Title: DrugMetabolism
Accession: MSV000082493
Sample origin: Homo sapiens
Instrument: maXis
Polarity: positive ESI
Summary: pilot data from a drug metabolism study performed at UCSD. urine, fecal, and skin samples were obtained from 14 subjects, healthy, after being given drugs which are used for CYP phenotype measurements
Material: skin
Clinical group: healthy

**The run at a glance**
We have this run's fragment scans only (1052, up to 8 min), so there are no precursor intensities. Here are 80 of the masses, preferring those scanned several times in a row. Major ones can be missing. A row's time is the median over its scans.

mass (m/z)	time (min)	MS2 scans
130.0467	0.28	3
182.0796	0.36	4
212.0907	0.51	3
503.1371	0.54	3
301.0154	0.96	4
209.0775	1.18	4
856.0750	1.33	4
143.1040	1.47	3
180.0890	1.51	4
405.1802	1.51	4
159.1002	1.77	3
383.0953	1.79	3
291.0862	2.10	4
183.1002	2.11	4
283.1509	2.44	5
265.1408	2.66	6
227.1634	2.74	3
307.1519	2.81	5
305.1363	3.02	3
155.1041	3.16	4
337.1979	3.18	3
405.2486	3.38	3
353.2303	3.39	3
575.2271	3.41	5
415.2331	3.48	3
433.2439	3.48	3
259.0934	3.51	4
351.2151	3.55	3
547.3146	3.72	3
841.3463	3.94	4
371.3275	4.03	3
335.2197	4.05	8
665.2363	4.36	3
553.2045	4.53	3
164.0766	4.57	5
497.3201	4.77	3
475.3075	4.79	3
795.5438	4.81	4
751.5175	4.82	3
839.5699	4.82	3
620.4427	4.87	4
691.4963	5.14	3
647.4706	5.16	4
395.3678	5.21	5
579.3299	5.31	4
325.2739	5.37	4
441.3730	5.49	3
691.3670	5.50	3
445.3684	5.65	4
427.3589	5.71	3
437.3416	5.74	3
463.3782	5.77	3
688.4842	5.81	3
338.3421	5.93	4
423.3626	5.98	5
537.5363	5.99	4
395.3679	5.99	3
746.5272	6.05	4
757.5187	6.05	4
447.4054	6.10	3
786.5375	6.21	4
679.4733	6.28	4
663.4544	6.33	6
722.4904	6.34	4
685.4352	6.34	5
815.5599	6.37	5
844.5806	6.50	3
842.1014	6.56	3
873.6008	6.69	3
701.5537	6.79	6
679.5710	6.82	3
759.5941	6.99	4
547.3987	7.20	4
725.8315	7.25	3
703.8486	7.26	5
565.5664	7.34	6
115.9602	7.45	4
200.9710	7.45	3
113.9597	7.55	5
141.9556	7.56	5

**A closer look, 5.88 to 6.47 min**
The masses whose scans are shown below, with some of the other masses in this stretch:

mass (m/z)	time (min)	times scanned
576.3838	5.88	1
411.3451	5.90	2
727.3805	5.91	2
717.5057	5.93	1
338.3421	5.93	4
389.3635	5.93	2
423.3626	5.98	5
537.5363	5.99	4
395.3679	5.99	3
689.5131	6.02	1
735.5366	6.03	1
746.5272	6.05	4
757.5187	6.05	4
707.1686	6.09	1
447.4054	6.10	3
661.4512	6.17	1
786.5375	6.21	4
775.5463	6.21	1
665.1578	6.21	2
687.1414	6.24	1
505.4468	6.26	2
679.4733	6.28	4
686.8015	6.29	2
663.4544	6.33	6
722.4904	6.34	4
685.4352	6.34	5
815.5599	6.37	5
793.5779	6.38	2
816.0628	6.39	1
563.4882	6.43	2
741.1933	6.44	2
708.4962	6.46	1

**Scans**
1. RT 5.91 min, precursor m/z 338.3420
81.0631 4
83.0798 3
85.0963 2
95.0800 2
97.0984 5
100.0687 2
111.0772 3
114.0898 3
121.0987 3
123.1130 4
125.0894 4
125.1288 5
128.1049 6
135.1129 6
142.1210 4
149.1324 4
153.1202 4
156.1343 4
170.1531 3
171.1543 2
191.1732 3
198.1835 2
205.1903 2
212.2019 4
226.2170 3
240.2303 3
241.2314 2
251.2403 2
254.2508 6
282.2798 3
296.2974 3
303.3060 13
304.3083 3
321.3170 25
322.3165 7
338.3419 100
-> Probably FA 22:1 amide, C22H43NO, as [M+H]+. (p = 0.89).
Peaks:
- 114.0898 C6H12NO+
- 128.1049 C7H14NO+
- 142.1210 C8H16NO+
- 149.1324 C11H17+
- 170.1531 C10H20NO+
- 198.1835 C12H24NO+
- 212.2019 C13H26NO+
- 226.2170 C14H28NO+
- 240.2303 C15H30NO+
- 282.2798 C18H36NO+
- 303.3060 C22H39+
- 321.3170 C22H41O+
- 338.3419 C22H44NO+ precursor

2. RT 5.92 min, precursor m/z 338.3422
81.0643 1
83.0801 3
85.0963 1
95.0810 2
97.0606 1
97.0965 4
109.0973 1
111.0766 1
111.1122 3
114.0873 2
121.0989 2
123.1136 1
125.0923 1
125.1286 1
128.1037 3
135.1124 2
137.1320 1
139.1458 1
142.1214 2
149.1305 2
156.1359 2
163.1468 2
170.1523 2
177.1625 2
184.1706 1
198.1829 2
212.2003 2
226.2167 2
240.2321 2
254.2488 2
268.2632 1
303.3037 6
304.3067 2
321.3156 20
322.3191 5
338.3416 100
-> [M+H]+ of FA 22:1 amide, C22H43NO. (p = 0.95).
Peaks:
- 137.1320 C10H17+
- 139.1458 C10H19+
- 142.1214 C8H16NO+
- 149.1305 C11H17+
- 156.1359 C9H18NO+
- 163.1468 C12H19+
- 170.1523 C10H20NO+
- 177.1625 C13H21+
- 184.1706 C11H22NO+
- 198.1829 C12H24NO+
- 212.2003 C13H26NO+
- 226.2167 C14H28NO+
- 240.2321 C15H30NO+
- 254.2488 C16H32NO+
- 268.2632 C17H34NO+
- 303.3037 C22H39+
- 321.3156 C22H41O+
- 338.3416 C22H44NO+ precursor

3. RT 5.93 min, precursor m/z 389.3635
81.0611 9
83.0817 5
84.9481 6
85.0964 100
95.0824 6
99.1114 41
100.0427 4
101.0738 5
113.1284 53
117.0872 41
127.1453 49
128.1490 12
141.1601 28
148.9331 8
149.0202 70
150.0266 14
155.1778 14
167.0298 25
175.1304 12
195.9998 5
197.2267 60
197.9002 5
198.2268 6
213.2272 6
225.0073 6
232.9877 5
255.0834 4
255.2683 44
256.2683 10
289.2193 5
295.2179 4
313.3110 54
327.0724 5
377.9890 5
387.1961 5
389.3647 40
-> Best ion formula, uncertain: C23H49O4+. Much of the strong signal is not assigned to this ion.

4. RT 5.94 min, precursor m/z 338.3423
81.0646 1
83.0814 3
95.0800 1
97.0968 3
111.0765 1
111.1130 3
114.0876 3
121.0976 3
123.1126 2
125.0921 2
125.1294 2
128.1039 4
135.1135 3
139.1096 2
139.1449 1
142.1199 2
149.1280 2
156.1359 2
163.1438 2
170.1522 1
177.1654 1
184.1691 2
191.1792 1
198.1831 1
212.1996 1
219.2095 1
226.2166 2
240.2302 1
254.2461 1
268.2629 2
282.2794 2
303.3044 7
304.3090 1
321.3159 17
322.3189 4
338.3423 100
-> Composition C22H44NO+; not identified further. This scan alone may not settle the call.

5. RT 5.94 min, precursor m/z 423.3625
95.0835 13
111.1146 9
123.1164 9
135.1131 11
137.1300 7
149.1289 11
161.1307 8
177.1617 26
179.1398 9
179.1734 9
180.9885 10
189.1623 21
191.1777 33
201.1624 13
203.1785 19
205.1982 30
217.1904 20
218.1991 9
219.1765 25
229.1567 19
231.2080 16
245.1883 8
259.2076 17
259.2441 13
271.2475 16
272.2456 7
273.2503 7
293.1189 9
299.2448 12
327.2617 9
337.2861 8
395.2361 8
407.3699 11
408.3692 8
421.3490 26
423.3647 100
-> Best ion formula, uncertain: C30H47O+.

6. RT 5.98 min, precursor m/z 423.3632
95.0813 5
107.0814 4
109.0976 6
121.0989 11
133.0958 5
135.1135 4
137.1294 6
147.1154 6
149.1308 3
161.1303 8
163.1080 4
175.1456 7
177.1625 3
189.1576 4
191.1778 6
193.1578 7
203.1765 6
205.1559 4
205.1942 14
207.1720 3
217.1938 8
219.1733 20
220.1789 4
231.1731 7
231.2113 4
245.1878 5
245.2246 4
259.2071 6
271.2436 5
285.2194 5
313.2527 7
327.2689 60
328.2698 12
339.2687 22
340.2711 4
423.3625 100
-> Likely formula C30H46O ([M+H]+, ion C30H47O+). (p = 0.84).
Peaks:
- 147.1154 C11H15+
- 149.1308 C11H17+
- 161.1303 C12H17+
- 175.1456 C13H19+
- 177.1625 C13H21+
- 191.1778 C14H23+
- 193.1578 C13H21O+
- 203.1765 C15H23+
- 205.1559 C14H21O+
- 205.1942 C15H25+
- 207.1720 C14H23O+
- 217.1938 C16H25+
- 219.1733 C15H23O+
- 231.1731 C16H23O+
- 231.2113 C17H27+
- 245.1878 C17H25O+
- 245.2246 C18H29+
- 259.2071 C18H27O+
- 271.2436 C20H31+
- 285.2194 C20H29O+
- 313.2527 C22H33O+
- 327.2689 C23H35O+
- 339.2687 C24H35O+
- 423.3625 C30H47O+ precursor

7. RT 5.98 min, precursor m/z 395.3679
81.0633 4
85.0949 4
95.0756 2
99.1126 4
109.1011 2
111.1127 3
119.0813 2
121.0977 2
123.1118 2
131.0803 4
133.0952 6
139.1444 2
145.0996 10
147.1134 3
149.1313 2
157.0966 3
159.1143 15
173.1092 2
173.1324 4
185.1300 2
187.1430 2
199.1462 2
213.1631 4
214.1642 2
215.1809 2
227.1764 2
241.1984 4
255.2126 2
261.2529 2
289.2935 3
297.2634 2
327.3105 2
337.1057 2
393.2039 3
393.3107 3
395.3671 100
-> Best ion formula, uncertain: C29H47+. This scan alone may not settle the call.

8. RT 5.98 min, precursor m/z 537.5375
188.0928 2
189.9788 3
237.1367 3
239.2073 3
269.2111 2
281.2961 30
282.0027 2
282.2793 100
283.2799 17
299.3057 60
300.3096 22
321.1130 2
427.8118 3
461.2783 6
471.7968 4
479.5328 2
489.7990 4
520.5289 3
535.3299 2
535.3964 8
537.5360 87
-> Tentatively N-[2-(hexadecanoylamino)ethyl]hexadecanamide, CCCCCCCCCCCCCCCC(=O)NCCNC(=O)CCCCCCCCCCCCCCC or a related isomer (C34H68N2O2, [M+H]+). (p = 0.65).
Peaks:
- 281.2961 C18H37N2+
- 282.2793 C18H36NO+
- 299.3057 C18H39N2O+
- 537.5360 C34H69N2O2+ precursor

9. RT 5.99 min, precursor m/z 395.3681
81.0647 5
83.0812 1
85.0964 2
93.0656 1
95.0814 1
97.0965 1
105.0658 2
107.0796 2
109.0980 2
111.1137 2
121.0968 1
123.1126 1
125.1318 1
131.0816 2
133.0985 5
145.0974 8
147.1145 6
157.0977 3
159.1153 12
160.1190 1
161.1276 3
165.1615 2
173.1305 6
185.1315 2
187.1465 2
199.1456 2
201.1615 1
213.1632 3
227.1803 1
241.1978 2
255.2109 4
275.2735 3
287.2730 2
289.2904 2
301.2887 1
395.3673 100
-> Best ion formula, uncertain: C29H47+. (p = 0.88).
Candidates, with the chance of each:
- 0.19 Ikshusterol, CCC(CCC(C)C1CCC2C3C(O)C=C4CC(O)CCC4(C)C3CCC12C)C(C)C as [M+H-2H2O]+
- 0.04 Stigmast-4-ene-3,6-diol, CCC(CCC(C)C1CCC2C3CC(O)C4=CC(O)CCC4(C)C3CCC12C)C(C)C as [M+H-2H2O]+
- 0.04 CCC(CCC(C)C1CCC2C3C=CC4=CC=CCC4(C)C3CCC12C)C(C)C as [M+H]+
- 0.73 none of these
Peaks:
- 125.1318 C9H17+
- 147.1145 C11H15+
- 159.1153 C12H15+
- 165.1615 C12H21+
- 173.1305 C13H17+
- 185.1315 C14H17+
- 187.1465 C14H19+
- 199.1456 C15H19+
- 201.1615 C15H21+
- 213.1632 C16H21+
- 227.1803 C17H23+
- 255.2109 C19H27+
- 275.2735 C20H35+
- 287.2730 C21H35+
- 289.2904 C21H37+
- 301.2887 C22H37+
- 395.3673 C29H47+ precursor

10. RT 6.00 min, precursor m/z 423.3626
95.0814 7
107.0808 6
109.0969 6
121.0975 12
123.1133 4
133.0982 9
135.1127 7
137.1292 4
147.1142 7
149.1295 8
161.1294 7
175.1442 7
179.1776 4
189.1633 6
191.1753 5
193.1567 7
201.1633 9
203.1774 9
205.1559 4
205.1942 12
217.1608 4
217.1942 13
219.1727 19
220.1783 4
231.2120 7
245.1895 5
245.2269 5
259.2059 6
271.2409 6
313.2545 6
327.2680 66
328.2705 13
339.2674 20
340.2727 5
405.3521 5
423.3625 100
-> Likely formula C30H46O ([M+H]+, ion C30H47O+). (p = 0.85).
Peaks:
- 179.1776 C13H23+
- 189.1633 C14H21+
- 193.1567 C13H21O+
- 201.1633 C15H21+
- 203.1774 C15H23+
- 205.1559 C14H21O+
- 205.1942 C15H25+
- 217.1942 C16H25+
- 219.1727 C15H23O+
- 231.2120 C17H27+
- 245.1895 C17H25O+
- 245.2269 C18H29+
- 259.2059 C18H27O+
- 271.2409 C20H31+
- 313.2545 C22H33O+
- 327.2680 C23H35O+
- 339.2674 C24H35O+
- 405.3521 C30H45+
- 423.3625 C30H47O+ precursor

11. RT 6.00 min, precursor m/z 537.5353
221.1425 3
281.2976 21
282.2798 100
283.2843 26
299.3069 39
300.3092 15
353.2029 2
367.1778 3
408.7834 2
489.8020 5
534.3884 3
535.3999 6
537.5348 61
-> Tentatively N-[2-(hexadecanoylamino)ethyl]hexadecanamide, CCCCCCCCCCCCCCCC(=O)NCCNC(=O)CCCCCCCCCCCCCCC or a related isomer (C34H68N2O2, [M+H]+). (p = 0.63). Class: Fatty Acyls. This scan alone may not settle the call.
Peaks:
- 282.2798 C18H36NO+
- 299.3069 C18H39N2O+
- 537.5348 C34H69N2O2+ precursor

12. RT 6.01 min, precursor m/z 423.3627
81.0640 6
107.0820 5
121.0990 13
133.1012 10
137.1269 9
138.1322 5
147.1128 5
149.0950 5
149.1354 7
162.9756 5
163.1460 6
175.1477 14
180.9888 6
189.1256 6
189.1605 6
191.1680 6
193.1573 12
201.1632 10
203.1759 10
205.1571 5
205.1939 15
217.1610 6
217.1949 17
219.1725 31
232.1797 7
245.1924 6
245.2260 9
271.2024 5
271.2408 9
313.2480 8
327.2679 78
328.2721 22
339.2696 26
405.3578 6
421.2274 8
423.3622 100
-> Likely formula C30H46O ([M+H]+, ion C30H47O+). (p = 0.81).
Peaks:
- 121.0990 C9H13+
- 133.1012 C10H13+
- 149.0950 C10H13O+
- 163.1460 C12H19+
- 175.1477 C13H19+
- 189.1256 C13H17O+
- 193.1573 C13H21O+
- 201.1632 C15H21+
- 205.1571 C14H21O+
- 205.1939 C15H25+
- 217.1949 C16H25+
- 219.1725 C15H23O+
- 245.2260 C18H29+
- 271.2024 C19H27O+
- 271.2408 C20H31+
- 313.2480 C22H33O+
- 327.2679 C23H35O+
- 339.2696 C24H35O+
- 423.3622 C30H47O+ precursor

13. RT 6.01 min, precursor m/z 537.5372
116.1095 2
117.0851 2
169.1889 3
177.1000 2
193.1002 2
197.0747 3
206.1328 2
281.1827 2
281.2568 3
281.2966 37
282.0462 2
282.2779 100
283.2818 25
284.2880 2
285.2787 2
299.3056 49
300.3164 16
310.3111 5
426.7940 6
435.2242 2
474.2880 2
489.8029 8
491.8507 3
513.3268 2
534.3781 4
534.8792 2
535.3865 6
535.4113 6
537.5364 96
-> Tentatively N-[2-(hexadecanoylamino)ethyl]hexadecanamide, CCCCCCCCCCCCCCCC(=O)NCCNC(=O)CCCCCCCCCCCCCCC or a related isomer (C34H68N2O2, [M+H]+). (p = 0.63). Class: Fatty Acyls. This scan alone may not settle the call.
Peaks:
- 281.2966 C18H37N2+
- 282.2779 C18H36NO+
- 299.3056 C18H39N2O+
- 310.3111 C20H40NO+
- 537.5364 C34H69N2O2+ precursor

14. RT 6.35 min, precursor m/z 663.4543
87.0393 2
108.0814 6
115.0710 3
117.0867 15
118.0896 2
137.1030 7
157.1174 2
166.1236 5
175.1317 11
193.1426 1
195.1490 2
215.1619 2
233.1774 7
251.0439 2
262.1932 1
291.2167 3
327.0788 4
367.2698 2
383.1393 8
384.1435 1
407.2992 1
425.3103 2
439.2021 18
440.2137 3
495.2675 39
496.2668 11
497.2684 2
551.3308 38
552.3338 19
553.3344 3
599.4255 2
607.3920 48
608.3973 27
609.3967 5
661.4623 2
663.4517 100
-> C42H63O4P, [M+H]+: Tris(2,4-di-tert-butylphenyl)phosphate or an isomer (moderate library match). c1c(C(C)(C)C)ccc(OP(=O)(Oc2ccc(C(C)(C)C)cc2C(C)(C)C)Oc2ccc(C(C)(C)C)cc2C(C)(C)C)c1C(C)(C)C.
Peaks:
- 383.1393 C22H24O4P+
- 439.2021 C26H32O4P+
- 495.2675 C30H40O4P+
- 551.3308 C34H48O4P+
- 607.3920 C38H56O4P+
- 663.4517 C42H64O4P+ precursor

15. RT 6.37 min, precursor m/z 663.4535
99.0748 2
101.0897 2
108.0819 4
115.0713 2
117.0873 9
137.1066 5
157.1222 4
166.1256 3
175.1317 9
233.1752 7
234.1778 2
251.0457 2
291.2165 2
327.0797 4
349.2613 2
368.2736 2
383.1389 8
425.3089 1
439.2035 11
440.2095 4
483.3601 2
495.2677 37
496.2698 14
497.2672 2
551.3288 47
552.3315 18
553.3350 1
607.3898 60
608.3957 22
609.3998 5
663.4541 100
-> Neutral formula C42H63O4P ([M+H]+); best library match Tris(2,4-di-tert-butylphenyl)phosphate, SMILES CC(C)(C)c1ccc(OP(=O)(Oc2ccc(C(C)(C)C)cc2C(C)(C)C)Oc2ccc(C(C)(C)C)cc2C(C)(C)C)c(C(C)(C)C)c1. (Organic acids and derivatives > Organic phosphoric acids and derivatives).
Peaks:
- 383.1389 C22H24O4P+
- 439.2035 C26H32O4P+
- 495.2677 C30H40O4P+
- 551.3288 C34H48O4P+
- 607.3898 C38H56O4P+
- 663.4541 C42H64O4P+ precursor

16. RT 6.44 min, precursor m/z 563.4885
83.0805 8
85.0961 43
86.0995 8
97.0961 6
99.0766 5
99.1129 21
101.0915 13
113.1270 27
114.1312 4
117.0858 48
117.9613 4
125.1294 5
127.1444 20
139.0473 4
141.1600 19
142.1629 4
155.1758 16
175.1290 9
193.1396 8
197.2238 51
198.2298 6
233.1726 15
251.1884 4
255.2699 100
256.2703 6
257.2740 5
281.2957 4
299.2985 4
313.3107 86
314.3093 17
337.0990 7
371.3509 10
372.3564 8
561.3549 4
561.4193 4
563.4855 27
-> Likely formula C32H66O7 ([M+H]+, ion C32H67O7+). (p = 0.93). Class: Organooxygen compounds.
Candidates for C32H66O7 [M+H]+, with the chance of each:
- 0.19 CCCCCCCCCCCCCCOCC(C)OCC(C)OCC(C)OCC(C)OCC(C)OCC(C)O (in silico)
- 0.81 none of these
Peaks:
- 197.2238 C14H29+
- 233.1726 C12H25O4+
- 255.2699 C17H35O+
- 313.3107 C20H41O2+
- 371.3509 C23H47O3+
- 563.4855 C32H67O7+ precursor

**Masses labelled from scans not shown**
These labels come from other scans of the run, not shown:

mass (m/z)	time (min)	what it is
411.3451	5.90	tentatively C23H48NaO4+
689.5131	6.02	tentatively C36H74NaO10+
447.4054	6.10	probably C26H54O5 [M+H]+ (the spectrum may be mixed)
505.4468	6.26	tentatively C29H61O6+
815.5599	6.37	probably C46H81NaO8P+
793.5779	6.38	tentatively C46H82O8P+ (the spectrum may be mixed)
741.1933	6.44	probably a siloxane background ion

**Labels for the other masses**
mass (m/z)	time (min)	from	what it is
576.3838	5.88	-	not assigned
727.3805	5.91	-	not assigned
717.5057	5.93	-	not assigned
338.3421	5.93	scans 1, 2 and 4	likely FA 22:1 amide, C22H43NO [M+H]+, usually a lab contaminant
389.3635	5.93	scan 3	tentatively C23H49O4+ (the spectrum may be mixed)
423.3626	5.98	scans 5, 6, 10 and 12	probably C30H46O [M+H]+
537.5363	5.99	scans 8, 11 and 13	tentatively N-[2-(hexadecanoylamino)ethyl]hexadecanamide or an isomer, C34H68N2O2 [M+H]+, usually a lab contaminant
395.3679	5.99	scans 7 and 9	tentatively C29H47+
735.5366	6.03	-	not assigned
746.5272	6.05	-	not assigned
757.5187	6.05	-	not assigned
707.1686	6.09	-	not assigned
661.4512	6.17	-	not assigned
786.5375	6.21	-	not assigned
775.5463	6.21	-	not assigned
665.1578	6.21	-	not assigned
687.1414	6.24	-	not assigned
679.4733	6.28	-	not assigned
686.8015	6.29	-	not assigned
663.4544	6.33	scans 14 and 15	putatively Tris(2,4-di-tert-butylphenyl)phosphate, C42H63O4P [M+H]+, usually a lab contaminant
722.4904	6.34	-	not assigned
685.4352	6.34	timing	probably [M+Na]+ of the molecule that gives 663.4544 (putatively Tris(2,4-di-tert-butylphenyl)phosphate), usually a lab contaminant
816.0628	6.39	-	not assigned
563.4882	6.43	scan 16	probably C32H66O7 [M+H]+
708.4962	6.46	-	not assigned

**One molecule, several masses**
- At 6.33 min, 2 masses probably come from one molecule, putatively Tris(2,4-di-tert-butylphenyl)phosphate (C42H63O4P), usually a lab contaminant: 663.4544 [M+H]+ and 685.4352 [M+Na]+.